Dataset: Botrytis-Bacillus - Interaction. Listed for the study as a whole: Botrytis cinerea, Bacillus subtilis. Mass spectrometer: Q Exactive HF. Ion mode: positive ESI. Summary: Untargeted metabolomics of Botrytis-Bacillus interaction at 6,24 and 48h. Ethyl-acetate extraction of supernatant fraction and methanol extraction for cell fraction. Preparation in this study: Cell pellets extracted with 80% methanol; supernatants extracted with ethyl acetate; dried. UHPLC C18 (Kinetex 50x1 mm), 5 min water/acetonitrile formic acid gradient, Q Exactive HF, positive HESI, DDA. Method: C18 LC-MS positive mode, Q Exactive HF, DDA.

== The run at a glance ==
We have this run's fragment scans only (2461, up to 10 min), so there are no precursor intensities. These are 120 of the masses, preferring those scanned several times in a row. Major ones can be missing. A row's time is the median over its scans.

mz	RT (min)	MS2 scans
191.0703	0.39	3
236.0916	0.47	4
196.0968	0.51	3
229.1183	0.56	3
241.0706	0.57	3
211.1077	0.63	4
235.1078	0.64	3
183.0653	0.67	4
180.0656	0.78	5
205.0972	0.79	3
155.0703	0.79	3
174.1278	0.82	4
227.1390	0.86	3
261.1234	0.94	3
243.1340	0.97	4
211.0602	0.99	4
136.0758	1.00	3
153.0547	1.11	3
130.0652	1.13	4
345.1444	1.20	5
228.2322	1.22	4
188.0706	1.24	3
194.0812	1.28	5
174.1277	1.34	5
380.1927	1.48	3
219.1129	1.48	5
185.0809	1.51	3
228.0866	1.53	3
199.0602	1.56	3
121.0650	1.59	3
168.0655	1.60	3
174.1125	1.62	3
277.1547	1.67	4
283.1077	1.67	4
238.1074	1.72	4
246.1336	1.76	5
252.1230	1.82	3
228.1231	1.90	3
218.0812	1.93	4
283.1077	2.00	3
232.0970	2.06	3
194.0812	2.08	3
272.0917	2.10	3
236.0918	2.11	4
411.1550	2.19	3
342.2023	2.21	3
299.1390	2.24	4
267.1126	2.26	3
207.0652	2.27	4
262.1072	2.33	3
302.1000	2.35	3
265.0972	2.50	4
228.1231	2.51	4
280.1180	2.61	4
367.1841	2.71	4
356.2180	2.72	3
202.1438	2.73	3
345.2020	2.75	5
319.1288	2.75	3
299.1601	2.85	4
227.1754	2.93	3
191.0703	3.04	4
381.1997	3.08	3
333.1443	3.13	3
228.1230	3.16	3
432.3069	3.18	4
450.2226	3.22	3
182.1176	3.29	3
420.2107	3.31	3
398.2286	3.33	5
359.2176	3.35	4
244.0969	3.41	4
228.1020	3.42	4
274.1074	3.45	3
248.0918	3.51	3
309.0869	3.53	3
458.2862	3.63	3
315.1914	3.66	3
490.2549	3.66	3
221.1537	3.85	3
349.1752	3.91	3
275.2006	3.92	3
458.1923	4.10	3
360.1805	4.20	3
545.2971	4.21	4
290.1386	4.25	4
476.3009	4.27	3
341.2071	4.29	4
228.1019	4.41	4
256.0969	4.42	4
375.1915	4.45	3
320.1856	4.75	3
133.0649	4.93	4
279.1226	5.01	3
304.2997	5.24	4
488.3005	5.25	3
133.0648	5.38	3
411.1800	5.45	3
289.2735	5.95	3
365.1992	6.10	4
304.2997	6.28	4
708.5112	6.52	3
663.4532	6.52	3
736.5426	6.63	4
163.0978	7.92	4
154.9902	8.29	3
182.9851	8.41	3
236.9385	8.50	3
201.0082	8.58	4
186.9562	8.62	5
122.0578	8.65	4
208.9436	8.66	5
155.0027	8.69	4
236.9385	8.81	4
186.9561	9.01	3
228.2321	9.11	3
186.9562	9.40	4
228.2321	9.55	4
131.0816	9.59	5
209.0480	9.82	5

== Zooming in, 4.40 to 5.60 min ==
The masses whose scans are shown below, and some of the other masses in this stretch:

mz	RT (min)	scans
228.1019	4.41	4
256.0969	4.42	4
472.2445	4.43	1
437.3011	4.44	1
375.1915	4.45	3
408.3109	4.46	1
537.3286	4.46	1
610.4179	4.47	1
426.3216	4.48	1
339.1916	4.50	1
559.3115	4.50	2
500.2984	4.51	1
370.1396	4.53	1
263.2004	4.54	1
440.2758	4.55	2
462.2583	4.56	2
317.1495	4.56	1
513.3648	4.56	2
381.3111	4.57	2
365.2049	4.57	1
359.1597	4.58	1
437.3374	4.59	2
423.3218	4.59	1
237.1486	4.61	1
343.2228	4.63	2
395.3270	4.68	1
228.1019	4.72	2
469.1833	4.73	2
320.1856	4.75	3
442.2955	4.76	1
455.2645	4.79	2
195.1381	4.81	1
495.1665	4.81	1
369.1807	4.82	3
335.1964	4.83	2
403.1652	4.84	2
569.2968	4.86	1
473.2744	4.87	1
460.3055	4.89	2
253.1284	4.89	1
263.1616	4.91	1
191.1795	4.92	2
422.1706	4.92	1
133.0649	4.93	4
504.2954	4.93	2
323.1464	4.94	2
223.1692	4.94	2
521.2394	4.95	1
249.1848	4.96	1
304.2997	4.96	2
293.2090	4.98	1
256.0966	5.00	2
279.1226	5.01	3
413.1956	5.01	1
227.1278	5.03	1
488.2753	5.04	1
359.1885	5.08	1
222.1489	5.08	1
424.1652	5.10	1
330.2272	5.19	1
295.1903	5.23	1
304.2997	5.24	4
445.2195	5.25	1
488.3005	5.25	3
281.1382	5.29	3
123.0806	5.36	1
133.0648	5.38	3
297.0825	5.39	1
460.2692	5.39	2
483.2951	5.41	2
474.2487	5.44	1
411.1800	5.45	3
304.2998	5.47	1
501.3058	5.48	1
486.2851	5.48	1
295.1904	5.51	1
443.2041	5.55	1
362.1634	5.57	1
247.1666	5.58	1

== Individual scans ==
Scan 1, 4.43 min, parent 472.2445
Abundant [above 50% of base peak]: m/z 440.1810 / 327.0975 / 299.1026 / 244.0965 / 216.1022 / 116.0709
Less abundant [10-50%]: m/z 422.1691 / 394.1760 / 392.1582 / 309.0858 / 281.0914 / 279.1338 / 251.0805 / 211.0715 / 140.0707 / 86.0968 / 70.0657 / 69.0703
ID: Tentative composition C25H34N3O6+.
Candidates for C25H30N2O6 [M+NH4]+, with the chance of each:
- Fmoc-Orn(Boc)-OH, CC(C)(C)OC(=O)NCCCC(NC(=O)OCC1c2ccccc2-c2ccccc21)C(=O)O: 0.07
- Boc-Orn(Fmoc)-OH, CC(C)(C)OC(=O)NC(CCCNC(=O)OCC1c2ccccc2-c2ccccc21)C(=O)O: 0.03
- something else: 0.90
Fragment ions:
- m/z 69.0703 C5H9+
- m/z 70.0657 C4H8N+
- m/z 86.0968 C5H12N+
- m/z 116.0709 C5H10NO2+
- m/z 140.0707 C7H10NO2+
- m/z 211.0715 C9H11N2O4+
- m/z 216.1022 C13H14NO2+
- m/z 244.0965 C14H14NO3+
- m/z 279.1338 C14H19N2O4+
- m/z 299.1026 C16H15N2O4+
- m/z 327.0975 C17H15N2O5+
- m/z 394.1760 C22H24N3O4+

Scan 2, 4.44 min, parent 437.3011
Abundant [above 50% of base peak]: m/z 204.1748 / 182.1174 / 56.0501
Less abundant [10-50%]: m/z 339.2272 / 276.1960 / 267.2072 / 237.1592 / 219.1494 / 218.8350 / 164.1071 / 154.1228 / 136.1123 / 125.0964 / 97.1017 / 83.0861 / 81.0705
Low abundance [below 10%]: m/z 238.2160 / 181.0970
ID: Tentative composition C24H41N2O5+.
Fragment ions:
- m/z 56.0501 C3H6N+
- m/z 81.0705 C6H9+
- m/z 83.0861 C6H11+
- m/z 97.1017 C7H13+
- m/z 125.0964 C8H13O+
- m/z 136.1123 C9H14N+
- m/z 154.1228 C9H16NO+
- m/z 164.1071 C10H14NO+
- m/z 181.0970 C9H13N2O2+
- m/z 182.1174 C10H16NO2+
- m/z 204.1748 C14H22N+
- m/z 219.1494 C13H19N2O+
- m/z 267.2072 C15H27N2O2+
- m/z 276.1960 C17H26NO2+

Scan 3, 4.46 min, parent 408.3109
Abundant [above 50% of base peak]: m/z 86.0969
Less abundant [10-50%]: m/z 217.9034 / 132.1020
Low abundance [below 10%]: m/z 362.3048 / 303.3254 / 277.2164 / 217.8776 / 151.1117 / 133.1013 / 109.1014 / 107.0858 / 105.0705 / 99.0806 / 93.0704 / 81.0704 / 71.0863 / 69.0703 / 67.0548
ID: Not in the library, but it fragments like FA 16:2 amide of leucine offset by +42.0106 = +C2H2O. That gives C24H41NO4 ([M+H]+). The formula is firmer than the structure.
Fragment ions:
- m/z 67.0548 C5H7+
- m/z 69.0703 C5H9+
- m/z 71.0863 C5H11+
- m/z 81.0704 C6H9+
- m/z 86.0969 C5H12N+
- m/z 93.0704 C7H9+
- m/z 99.0806 C6H11O+
- m/z 105.0705 C8H9+
- m/z 107.0858 C8H11+
- m/z 109.1014 C8H13+
- m/z 132.1020 C6H14NO2+
- m/z 133.1013 C10H13+
- m/z 151.1117 C10H15O+
- m/z 277.2164 C18H29O2+

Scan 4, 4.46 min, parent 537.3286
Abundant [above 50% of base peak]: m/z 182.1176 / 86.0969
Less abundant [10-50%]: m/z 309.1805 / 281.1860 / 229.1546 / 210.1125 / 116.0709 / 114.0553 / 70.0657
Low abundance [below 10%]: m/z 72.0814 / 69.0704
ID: Ion C27H45N4O7+, likely [M+H]+ of C27H44N4O7; structure open. Class: Carboxylic acids and derivatives.
Fragment ions:
- m/z 70.0657 C4H8N+
- m/z 72.0814 C4H10N+
- m/z 86.0969 C5H12N+
- m/z 114.0553 C5H8NO2+
- m/z 116.0709 C5H10NO2+
- m/z 182.1176 C10H16NO2+
- m/z 210.1125 C11H16NO3+
- m/z 229.1546 C11H21N2O3+
- m/z 281.1860 C15H25N2O3+

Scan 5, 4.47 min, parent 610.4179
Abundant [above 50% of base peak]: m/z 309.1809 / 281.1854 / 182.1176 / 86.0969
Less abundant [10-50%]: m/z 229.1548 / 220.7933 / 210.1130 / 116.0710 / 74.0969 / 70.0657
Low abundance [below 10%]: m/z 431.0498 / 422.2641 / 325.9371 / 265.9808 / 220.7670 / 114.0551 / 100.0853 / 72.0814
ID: Low-mass fragments fit 116.0710 C5H10NO2+, 114.0551 C5H8NO2+, 86.0969 C5H12N+, 74.0969 C4H12N+, 72.0814 C4H10N+, 70.0657 C4H8N+. Commonly read as 86.0969 (leucine or isoleucine immonium), though other structures fit. No formula scored well. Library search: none.

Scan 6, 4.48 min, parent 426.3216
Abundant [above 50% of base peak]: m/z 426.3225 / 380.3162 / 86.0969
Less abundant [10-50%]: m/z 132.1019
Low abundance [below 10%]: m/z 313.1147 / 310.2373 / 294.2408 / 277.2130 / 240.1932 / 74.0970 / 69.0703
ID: Ion C24H44NO5+, likely [M+H]+ of C24H43NO5; structure open. Class: Carboxylic acids and derivatives.
Fragment ions:
- m/z 69.0703 C5H9+
- m/z 74.0970 C4H12N+
- m/z 86.0969 C5H12N+
- m/z 132.1019 C6H14NO2+
- m/z 380.3162 C23H42NO3+ (loss of CH2O2)
- m/z 426.3225 precursor

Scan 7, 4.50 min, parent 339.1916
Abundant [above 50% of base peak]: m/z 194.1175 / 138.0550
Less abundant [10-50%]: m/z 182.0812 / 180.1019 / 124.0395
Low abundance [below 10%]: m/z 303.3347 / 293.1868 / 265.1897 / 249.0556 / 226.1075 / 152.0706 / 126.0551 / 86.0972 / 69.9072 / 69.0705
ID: Ion C17H27N2O5+, likely [M+H]+ of C17H26N2O5; structure open. Class: Carboxylic acids and derivatives.
Fragment ions:
- m/z 69.0705 C5H9+
- m/z 86.0972 C5H12N+
- m/z 124.0395 C6H6NO2+
- m/z 126.0551 C6H8NO2+
- m/z 138.0550 C7H8NO2+
- m/z 152.0706 C8H10NO2+
- m/z 180.1019 C10H14NO2+
- m/z 182.0812 C9H12NO3+
- m/z 194.1175 C11H16NO2+
- m/z 293.1868 C16H25N2O3+ (loss of CH2O2)

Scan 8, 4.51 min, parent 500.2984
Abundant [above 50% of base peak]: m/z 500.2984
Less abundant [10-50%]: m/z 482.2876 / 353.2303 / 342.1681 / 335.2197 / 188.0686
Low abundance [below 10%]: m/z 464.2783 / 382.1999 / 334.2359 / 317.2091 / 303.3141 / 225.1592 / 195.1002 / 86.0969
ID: Ion C27H43NNaO6+, likely [M+Na]+ of C27H43NO6; structure open. Class: Carboxylic acids and derivatives.
Fragment ions:
- m/z 86.0969 C5H12N+
- m/z 188.0686 C9H11NNaO2+
- m/z 195.1002 C9H16NaO3+
- m/z 317.2091 C18H30NaO3+
- m/z 334.2359 C18H33NNaO3+
- m/z 335.2197 C18H32NaO4+
- m/z 342.1681 C18H25NNaO4+
- m/z 353.2303 C18H34NaO5+
- m/z 382.1999 C21H29NNaO4+
- m/z 482.2876 C27H41NNaO5+ (loss of H2O)
- m/z 500.2984 precursor

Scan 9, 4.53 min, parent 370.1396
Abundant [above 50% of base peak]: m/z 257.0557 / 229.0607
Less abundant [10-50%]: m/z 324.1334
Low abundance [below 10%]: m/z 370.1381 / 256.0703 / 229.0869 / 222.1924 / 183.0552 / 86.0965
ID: Ion C19H20N3O5+, likely [M+H]+ of C19H19N3O5; structure open. Class: Carboxylic acids and derivatives.
Fragment ions:
- m/z 183.0552 C11H7N2O+
- m/z 229.0607 C12H9N2O3+
- m/z 257.0557 C13H9N2O4+
- m/z 370.1381 precursor

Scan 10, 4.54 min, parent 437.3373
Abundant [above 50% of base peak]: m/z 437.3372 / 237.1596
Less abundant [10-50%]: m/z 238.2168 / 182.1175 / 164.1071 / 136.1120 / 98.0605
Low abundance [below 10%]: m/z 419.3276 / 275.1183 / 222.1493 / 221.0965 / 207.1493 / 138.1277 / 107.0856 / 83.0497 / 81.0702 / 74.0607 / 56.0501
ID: Ion C25H45N2O4+, likely [M+H]+ of C25H44N2O4; structure open.
Fragment ions:
- m/z 56.0501 C3H6N+
- m/z 74.0607 C3H8NO+
- m/z 81.0702 C6H9+
- m/z 83.0497 C5H7O+
- m/z 98.0605 C5H8NO+
- m/z 107.0856 C8H11+
- m/z 136.1120 C9H14N+
- m/z 138.1277 C9H16N+
- m/z 164.1071 C10H14NO+
- m/z 182.1175 C10H16NO2+
- m/z 207.1493 C12H19N2O+
- m/z 221.0965 C16H13O+
- m/z 222.1493 C13H20NO2+
- m/z 237.1596 C13H21N2O2+
- m/z 238.2168 C15H28NO+
- m/z 419.3276 C25H43N2O3+ (loss of H2O)
- m/z 437.3372 precursor

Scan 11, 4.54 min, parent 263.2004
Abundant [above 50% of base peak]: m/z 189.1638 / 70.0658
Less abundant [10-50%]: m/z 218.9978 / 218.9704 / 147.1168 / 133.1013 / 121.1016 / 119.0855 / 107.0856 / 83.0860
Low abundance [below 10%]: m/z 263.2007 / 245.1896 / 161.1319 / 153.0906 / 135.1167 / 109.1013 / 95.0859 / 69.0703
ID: Low-mass fragments fit 147.1168 C11H15+, 135.1167 C10H15+, 133.1013 C10H13+, 121.1016 C9H13+, 119.0855 C9H11+, 109.1013 C8H13+, 107.0856 C8H11+, 95.0859 C7H11+, 83.0860 C6H11+, 70.0658 C4H8N+, 69.0703 C5H9+. Commonly read as 70.0658 (proline immonium), though other structures fit. No formula scored well. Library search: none.

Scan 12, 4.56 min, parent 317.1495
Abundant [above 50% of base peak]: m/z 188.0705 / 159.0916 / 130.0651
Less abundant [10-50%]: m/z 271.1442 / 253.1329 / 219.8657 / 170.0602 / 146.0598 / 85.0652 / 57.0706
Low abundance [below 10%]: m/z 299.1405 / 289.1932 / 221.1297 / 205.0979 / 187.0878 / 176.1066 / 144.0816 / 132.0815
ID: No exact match. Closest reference: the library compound, CCC(=O)NC(Cc1c[nH]c2ccccc12)C(=O)O ([M+H]+ 261.1234), shifted by +56.0262 (+C3H4O). Formula C17H20N2O4, [M+H]+. Treat the relationship as a lead only.
Fragment ions:
- m/z 130.0651 C9H8N+
- m/z 132.0815 C9H10N+
- m/z 144.0816 C10H10N+
- m/z 146.0598 C9H8NO+
- m/z 159.0916 C10H11N2+
- m/z 170.0602 C11H8NO+
- m/z 187.0878 C11H11N2O+
- m/z 188.0705 C11H10NO2+
- m/z 205.0979 C11H13N2O2+
- m/z 271.1442 C16H19N2O2+ (loss of CH2O2)
- m/z 299.1405 C17H19N2O3+ (loss of H2O)

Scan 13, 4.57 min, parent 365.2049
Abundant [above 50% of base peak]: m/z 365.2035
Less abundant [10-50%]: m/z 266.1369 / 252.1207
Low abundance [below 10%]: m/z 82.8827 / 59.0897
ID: Ion formula C17H30N2NaO5+; adduct and structure open. Class: Carboxylic acids and derivatives.
Candidates for C17H30N2O5 [M+Na]+, with the chance of each:
- CCCCCC=CC(=O)NC(CC(C)C)C(=O)NC(CO)C(=O)O (in silico): 0.10
- something else: 0.90
Fragment ions:
- m/z 252.1207 C11H19NNaO4+
- m/z 266.1369 C12H21NNaO4+ (loss of C5H9NO)
- m/z 365.2035 precursor

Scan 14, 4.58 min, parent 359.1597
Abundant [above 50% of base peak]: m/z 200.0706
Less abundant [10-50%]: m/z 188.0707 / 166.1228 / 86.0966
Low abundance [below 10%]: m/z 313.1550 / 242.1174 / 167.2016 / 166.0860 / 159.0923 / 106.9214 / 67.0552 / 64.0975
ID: Ion C19H23N2O5+, likely [M+H]+ of C19H22N2O5; structure open.
Fragment ions:
- m/z 67.0552 C5H7+
- m/z 86.0966 C5H12N+
- m/z 159.0923 C10H11N2+
- m/z 166.0860 C9H12NO2+
- m/z 166.1228 C10H16NO+
- m/z 188.0707 C11H10NO2+
- m/z 200.0706 C12H10NO2+
- m/z 242.1174 C15H16NO2+
- m/z 313.1550 C18H21N2O3+ (loss of CH2O2)

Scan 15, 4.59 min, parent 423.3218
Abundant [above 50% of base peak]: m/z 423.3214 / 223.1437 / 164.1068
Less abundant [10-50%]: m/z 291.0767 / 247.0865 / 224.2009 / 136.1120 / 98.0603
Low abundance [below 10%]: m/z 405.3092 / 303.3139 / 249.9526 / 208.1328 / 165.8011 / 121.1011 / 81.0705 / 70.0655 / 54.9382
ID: Ion formula C24H43N2O4+; adduct and structure open.
Fragment ions:
- m/z 70.0655 C4H8N+
- m/z 81.0705 C6H9+
- m/z 98.0603 C5H8NO+
- m/z 121.1011 C9H13+
- m/z 136.1120 C9H14N+
- m/z 164.1068 C10H14NO+
- m/z 208.1328 C12H18NO2+
- m/z 223.1437 C12H19N2O2+
- m/z 224.2009 C14H26NO+
- m/z 423.3214 precursor

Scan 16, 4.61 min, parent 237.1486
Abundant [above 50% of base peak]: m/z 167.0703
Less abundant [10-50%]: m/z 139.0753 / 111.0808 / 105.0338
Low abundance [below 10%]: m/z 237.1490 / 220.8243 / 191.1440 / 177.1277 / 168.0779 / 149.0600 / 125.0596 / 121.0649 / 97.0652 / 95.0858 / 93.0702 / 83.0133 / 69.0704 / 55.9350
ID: Ion formula C14H21O3+; adduct and structure open.
Fragment ions:
- m/z 93.0702 C7H9+
- m/z 105.0338 C7H5O+
- m/z 111.0808 C7H11O+
- m/z 121.0649 C8H9O+
- m/z 139.0753 C8H11O2+ (loss of C6H10O)
- m/z 149.0600 C9H9O2+ (loss of C5H12O)
- m/z 167.0703 C9H11O3+ (loss of C5H10)
- m/z 237.1490 precursor

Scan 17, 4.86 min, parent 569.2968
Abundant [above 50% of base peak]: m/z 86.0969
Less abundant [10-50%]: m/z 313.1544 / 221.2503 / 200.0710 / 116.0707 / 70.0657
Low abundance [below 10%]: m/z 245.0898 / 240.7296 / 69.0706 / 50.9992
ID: Low-mass fragments fit 116.0707 C5H10NO2+, 86.0969 C5H12N+, 70.0657 C4H8N+. Commonly read as 86.0969 (leucine or isoleucine immonium), though other structures fit. No formula scored well. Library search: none.

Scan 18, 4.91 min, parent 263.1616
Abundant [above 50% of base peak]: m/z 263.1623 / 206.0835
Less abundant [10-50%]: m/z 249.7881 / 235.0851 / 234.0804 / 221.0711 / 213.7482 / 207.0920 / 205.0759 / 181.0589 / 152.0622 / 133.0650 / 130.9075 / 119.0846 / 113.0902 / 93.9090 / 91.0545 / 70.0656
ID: Low-mass fragments fit 70.0656 C4H8N+. Commonly read as 70.0656 (proline immonium), though other structures fit. No formula scored well. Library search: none.

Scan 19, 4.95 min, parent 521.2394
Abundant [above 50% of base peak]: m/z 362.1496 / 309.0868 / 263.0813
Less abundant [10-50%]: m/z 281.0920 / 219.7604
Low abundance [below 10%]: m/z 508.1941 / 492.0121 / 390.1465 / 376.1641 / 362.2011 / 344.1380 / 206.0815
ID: Ion C28H33N4O6+, likely [M+H]+ of C28H32N4O6; structure open. Class: Carboxylic acids and derivatives.
Fragment ions:
- m/z 263.0813 C16H11N2O2+
- m/z 281.0920 C16H13N2O3+
- m/z 309.0868 C17H13N2O4+

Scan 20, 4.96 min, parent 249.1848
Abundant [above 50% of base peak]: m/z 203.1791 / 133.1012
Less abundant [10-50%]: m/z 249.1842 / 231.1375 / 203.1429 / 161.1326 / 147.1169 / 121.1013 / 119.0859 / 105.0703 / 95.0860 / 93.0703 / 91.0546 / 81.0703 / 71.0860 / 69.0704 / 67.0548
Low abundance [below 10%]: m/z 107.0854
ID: Ion C16H25O2+, likely [M+H]+ of C16H24O2; structure open.
Fragment ions:
- m/z 67.0548 C5H7+
- m/z 69.0704 C5H9+
- m/z 71.0860 C5H11+
- m/z 81.0703 C6H9+
- m/z 91.0546 C7H7+
- m/z 93.0703 C7H9+
- m/z 95.0860 C7H11+
- m/z 105.0703 C8H9+
- m/z 107.0854 C8H11+
- m/z 119.0859 C9H11+
- m/z 121.1013 C9H13+
- m/z 133.1012 C10H13+
- m/z 147.1169 C11H15+
- m/z 161.1326 C12H17+ (loss of C4H8O2)
- m/z 203.1429 C14H19O+ (loss of C2H6O)
- m/z 203.1791 C15H23+ (loss of CH2O2)
- m/z 249.1842 precursor

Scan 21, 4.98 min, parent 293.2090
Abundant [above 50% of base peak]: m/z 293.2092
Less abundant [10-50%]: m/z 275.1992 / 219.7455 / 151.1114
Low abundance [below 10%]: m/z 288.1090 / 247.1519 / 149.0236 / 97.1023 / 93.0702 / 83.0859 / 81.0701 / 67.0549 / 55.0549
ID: Precursor loses H2O to 275.1992. Low-mass fragments fit 93.0702 C7H9+, 83.0859 C6H11+, 81.0701 C6H9+. No formula scored well. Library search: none.

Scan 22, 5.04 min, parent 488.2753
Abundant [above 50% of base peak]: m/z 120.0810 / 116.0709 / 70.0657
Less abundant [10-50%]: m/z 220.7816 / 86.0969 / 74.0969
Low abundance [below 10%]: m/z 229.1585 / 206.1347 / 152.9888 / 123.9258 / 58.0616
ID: Ion formula C26H38N3O6+; adduct and structure open. This scan alone may not settle the call.
Fragment ions:
- m/z 70.0657 C4H8N+
- m/z 74.0969 C4H12N+
- m/z 86.0969 C5H12N+
- m/z 116.0709 C5H10NO2+
- m/z 120.0810 C8H10N+
- m/z 229.1585 C16H21O+

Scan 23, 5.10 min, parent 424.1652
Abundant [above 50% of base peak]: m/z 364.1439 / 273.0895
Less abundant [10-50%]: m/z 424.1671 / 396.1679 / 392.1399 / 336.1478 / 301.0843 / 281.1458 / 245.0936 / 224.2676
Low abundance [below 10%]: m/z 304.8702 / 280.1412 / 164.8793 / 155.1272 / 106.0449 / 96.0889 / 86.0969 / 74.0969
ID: Precursor loses CH4O to 392.1399, C2H4O2 to 364.1439. Low-mass fragments fit 86.0969 C5H12N+, 74.0969 C4H12N+. No formula scored well. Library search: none.

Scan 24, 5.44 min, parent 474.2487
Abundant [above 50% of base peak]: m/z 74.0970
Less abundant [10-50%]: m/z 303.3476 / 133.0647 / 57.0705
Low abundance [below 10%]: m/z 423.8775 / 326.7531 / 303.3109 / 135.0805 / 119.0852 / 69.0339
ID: Formula candidates: C26H36NO7+ 0.79. If C26H36NO7+: assigned product ions: 135.0805 C9H11O+, 133.0647 C9H9O+, 119.0852 C9H11+, 74.0970 C4H12N+, 69.0339 C4H5O+, 57.0705 C4H9+. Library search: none.

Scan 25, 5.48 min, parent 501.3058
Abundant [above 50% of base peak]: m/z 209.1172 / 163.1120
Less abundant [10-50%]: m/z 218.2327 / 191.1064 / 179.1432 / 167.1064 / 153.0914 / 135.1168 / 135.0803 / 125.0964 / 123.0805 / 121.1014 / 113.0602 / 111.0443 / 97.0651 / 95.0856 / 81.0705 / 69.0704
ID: Ion C26H45O9+, likely [M+H]+ of C26H44O9; structure open.
Fragment ions:
- m/z 69.0704 C5H9+
- m/z 81.0705 C6H9+
- m/z 95.0856 C7H11+
- m/z 97.0651 C6H9O+
- m/z 111.0443 C6H7O2+
- m/z 113.0602 C6H9O2+
- m/z 121.1014 C9H13+
- m/z 123.0805 C8H11O+
- m/z 125.0964 C8H13O+
- m/z 135.0803 C9H11O+
- m/z 135.1168 C10H15+
- m/z 153.0914 C9H13O2+
- m/z 163.1120 C11H15O+
- m/z 167.1064 C10H15O2+
- m/z 179.1432 C12H19O+
- m/z 191.1064 C12H15O2+
- m/z 209.1172 C12H17O3+

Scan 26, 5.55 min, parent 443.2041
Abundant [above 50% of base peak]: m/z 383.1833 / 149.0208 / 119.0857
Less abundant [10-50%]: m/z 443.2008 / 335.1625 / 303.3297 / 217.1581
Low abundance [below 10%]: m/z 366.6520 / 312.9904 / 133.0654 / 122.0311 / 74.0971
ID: Ion C23H32NaO7+, likely [M+Na]+ of C23H32O7; structure open.
Fragment ions:
- m/z 119.0857 C9H11+
- m/z 133.0654 C9H9O+
- m/z 149.0208 C6H6NaO3+
- m/z 335.1625 C20H24NaO3+
- m/z 383.1833 C21H28NaO5+ (loss of C2H4O2)
- m/z 443.2008 precursor

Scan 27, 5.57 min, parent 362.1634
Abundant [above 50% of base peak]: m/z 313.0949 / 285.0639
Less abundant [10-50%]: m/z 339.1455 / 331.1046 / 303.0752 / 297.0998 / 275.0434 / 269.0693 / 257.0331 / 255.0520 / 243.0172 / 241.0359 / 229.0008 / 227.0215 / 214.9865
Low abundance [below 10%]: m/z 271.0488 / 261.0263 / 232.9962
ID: Likely metal adduct ion.

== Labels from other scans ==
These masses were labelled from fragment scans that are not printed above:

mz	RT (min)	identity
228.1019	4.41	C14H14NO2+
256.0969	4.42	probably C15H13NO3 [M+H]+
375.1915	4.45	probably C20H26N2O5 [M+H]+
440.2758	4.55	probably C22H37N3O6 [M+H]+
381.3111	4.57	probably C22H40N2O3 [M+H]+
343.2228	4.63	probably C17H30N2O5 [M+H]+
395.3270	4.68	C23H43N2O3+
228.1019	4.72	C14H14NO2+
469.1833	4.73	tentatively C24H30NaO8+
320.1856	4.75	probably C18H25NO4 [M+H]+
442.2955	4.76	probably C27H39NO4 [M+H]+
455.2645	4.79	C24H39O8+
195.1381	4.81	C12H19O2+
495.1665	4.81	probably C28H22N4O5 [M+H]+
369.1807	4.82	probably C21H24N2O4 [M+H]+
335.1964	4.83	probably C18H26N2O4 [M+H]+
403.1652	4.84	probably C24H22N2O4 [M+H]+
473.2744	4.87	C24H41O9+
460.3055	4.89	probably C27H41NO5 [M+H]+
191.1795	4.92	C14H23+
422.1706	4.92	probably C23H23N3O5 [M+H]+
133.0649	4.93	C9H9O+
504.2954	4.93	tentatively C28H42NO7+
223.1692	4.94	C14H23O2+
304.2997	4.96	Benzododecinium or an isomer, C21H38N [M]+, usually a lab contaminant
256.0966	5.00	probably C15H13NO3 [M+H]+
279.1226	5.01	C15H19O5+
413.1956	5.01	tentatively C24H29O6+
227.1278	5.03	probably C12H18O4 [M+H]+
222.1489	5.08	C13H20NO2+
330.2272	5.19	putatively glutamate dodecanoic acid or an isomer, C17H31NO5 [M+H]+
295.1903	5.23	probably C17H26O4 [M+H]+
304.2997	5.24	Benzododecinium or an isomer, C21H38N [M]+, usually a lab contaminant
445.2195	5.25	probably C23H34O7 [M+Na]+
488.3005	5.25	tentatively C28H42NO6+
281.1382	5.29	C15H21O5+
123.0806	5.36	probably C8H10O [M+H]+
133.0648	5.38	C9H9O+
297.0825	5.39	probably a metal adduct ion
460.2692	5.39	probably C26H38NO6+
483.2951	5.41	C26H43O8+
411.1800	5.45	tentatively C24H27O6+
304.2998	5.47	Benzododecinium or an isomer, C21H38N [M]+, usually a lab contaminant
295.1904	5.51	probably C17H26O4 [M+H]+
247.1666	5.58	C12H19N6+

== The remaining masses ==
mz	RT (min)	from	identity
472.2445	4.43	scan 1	tentatively C25H34N3O6+
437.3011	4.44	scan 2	tentatively C24H41N2O5+
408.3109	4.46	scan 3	probably C24H41NO4 [M+H]+
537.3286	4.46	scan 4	probably C27H44N4O7 [M+H]+
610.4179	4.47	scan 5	no label
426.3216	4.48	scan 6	probably C24H43NO5 [M+H]+
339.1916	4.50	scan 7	probably C17H26N2O5 [M+H]+
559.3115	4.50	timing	probably [M+Na]+ of the molecule that gives 537.3286 (C27H44N4O7)
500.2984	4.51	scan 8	probably C27H43NO6 [M+Na]+
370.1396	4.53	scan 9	probably C19H19N3O5 [M+H]+
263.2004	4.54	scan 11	no label
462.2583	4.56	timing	probably [M+Na]+ of the molecule that gives 440.2758 (C22H37N3O6)
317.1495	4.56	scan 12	probably C17H20N2O4 [M+H]+
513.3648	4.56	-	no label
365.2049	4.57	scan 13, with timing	probably [M+Na]+ of the molecule that gives 343.2228 (C17H30N2O5)
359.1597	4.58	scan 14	probably C19H22N2O5 [M+H]+
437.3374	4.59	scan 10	probably C25H44N2O4 [M+H]+
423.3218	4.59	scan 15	C24H43N2O4+
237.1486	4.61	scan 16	C14H21O3+
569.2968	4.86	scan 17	no label
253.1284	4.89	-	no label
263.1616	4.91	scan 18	no label
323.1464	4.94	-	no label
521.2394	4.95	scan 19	probably C28H32N4O6 [M+H]+
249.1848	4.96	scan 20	probably C16H24O2 [M+H]+
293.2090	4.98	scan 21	no label
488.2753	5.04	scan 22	probably C26H38N3O6+
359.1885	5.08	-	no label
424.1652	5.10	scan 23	no label
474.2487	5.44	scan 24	no label
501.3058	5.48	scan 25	probably C26H44O9 [M+H]+
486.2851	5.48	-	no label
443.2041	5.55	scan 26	probably C23H32O7 [M+Na]+
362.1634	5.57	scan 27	probably a metal adduct ion

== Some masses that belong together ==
- At 4.46 min, 2 masses probably come from one molecule, C27H44N4O7: 537.3286 [M+H]+ and 559.3115 [M+Na]+.
- At 4.55 min, 2 masses probably come from one molecule, C22H37N3O6: 440.2758 [M+H]+ and 462.2583 [M+Na]+.
- At 4.63 min, 2 masses probably come from one molecule, C17H30N2O5: 343.2228 [M+H]+ and 365.2049 [M+Na]+.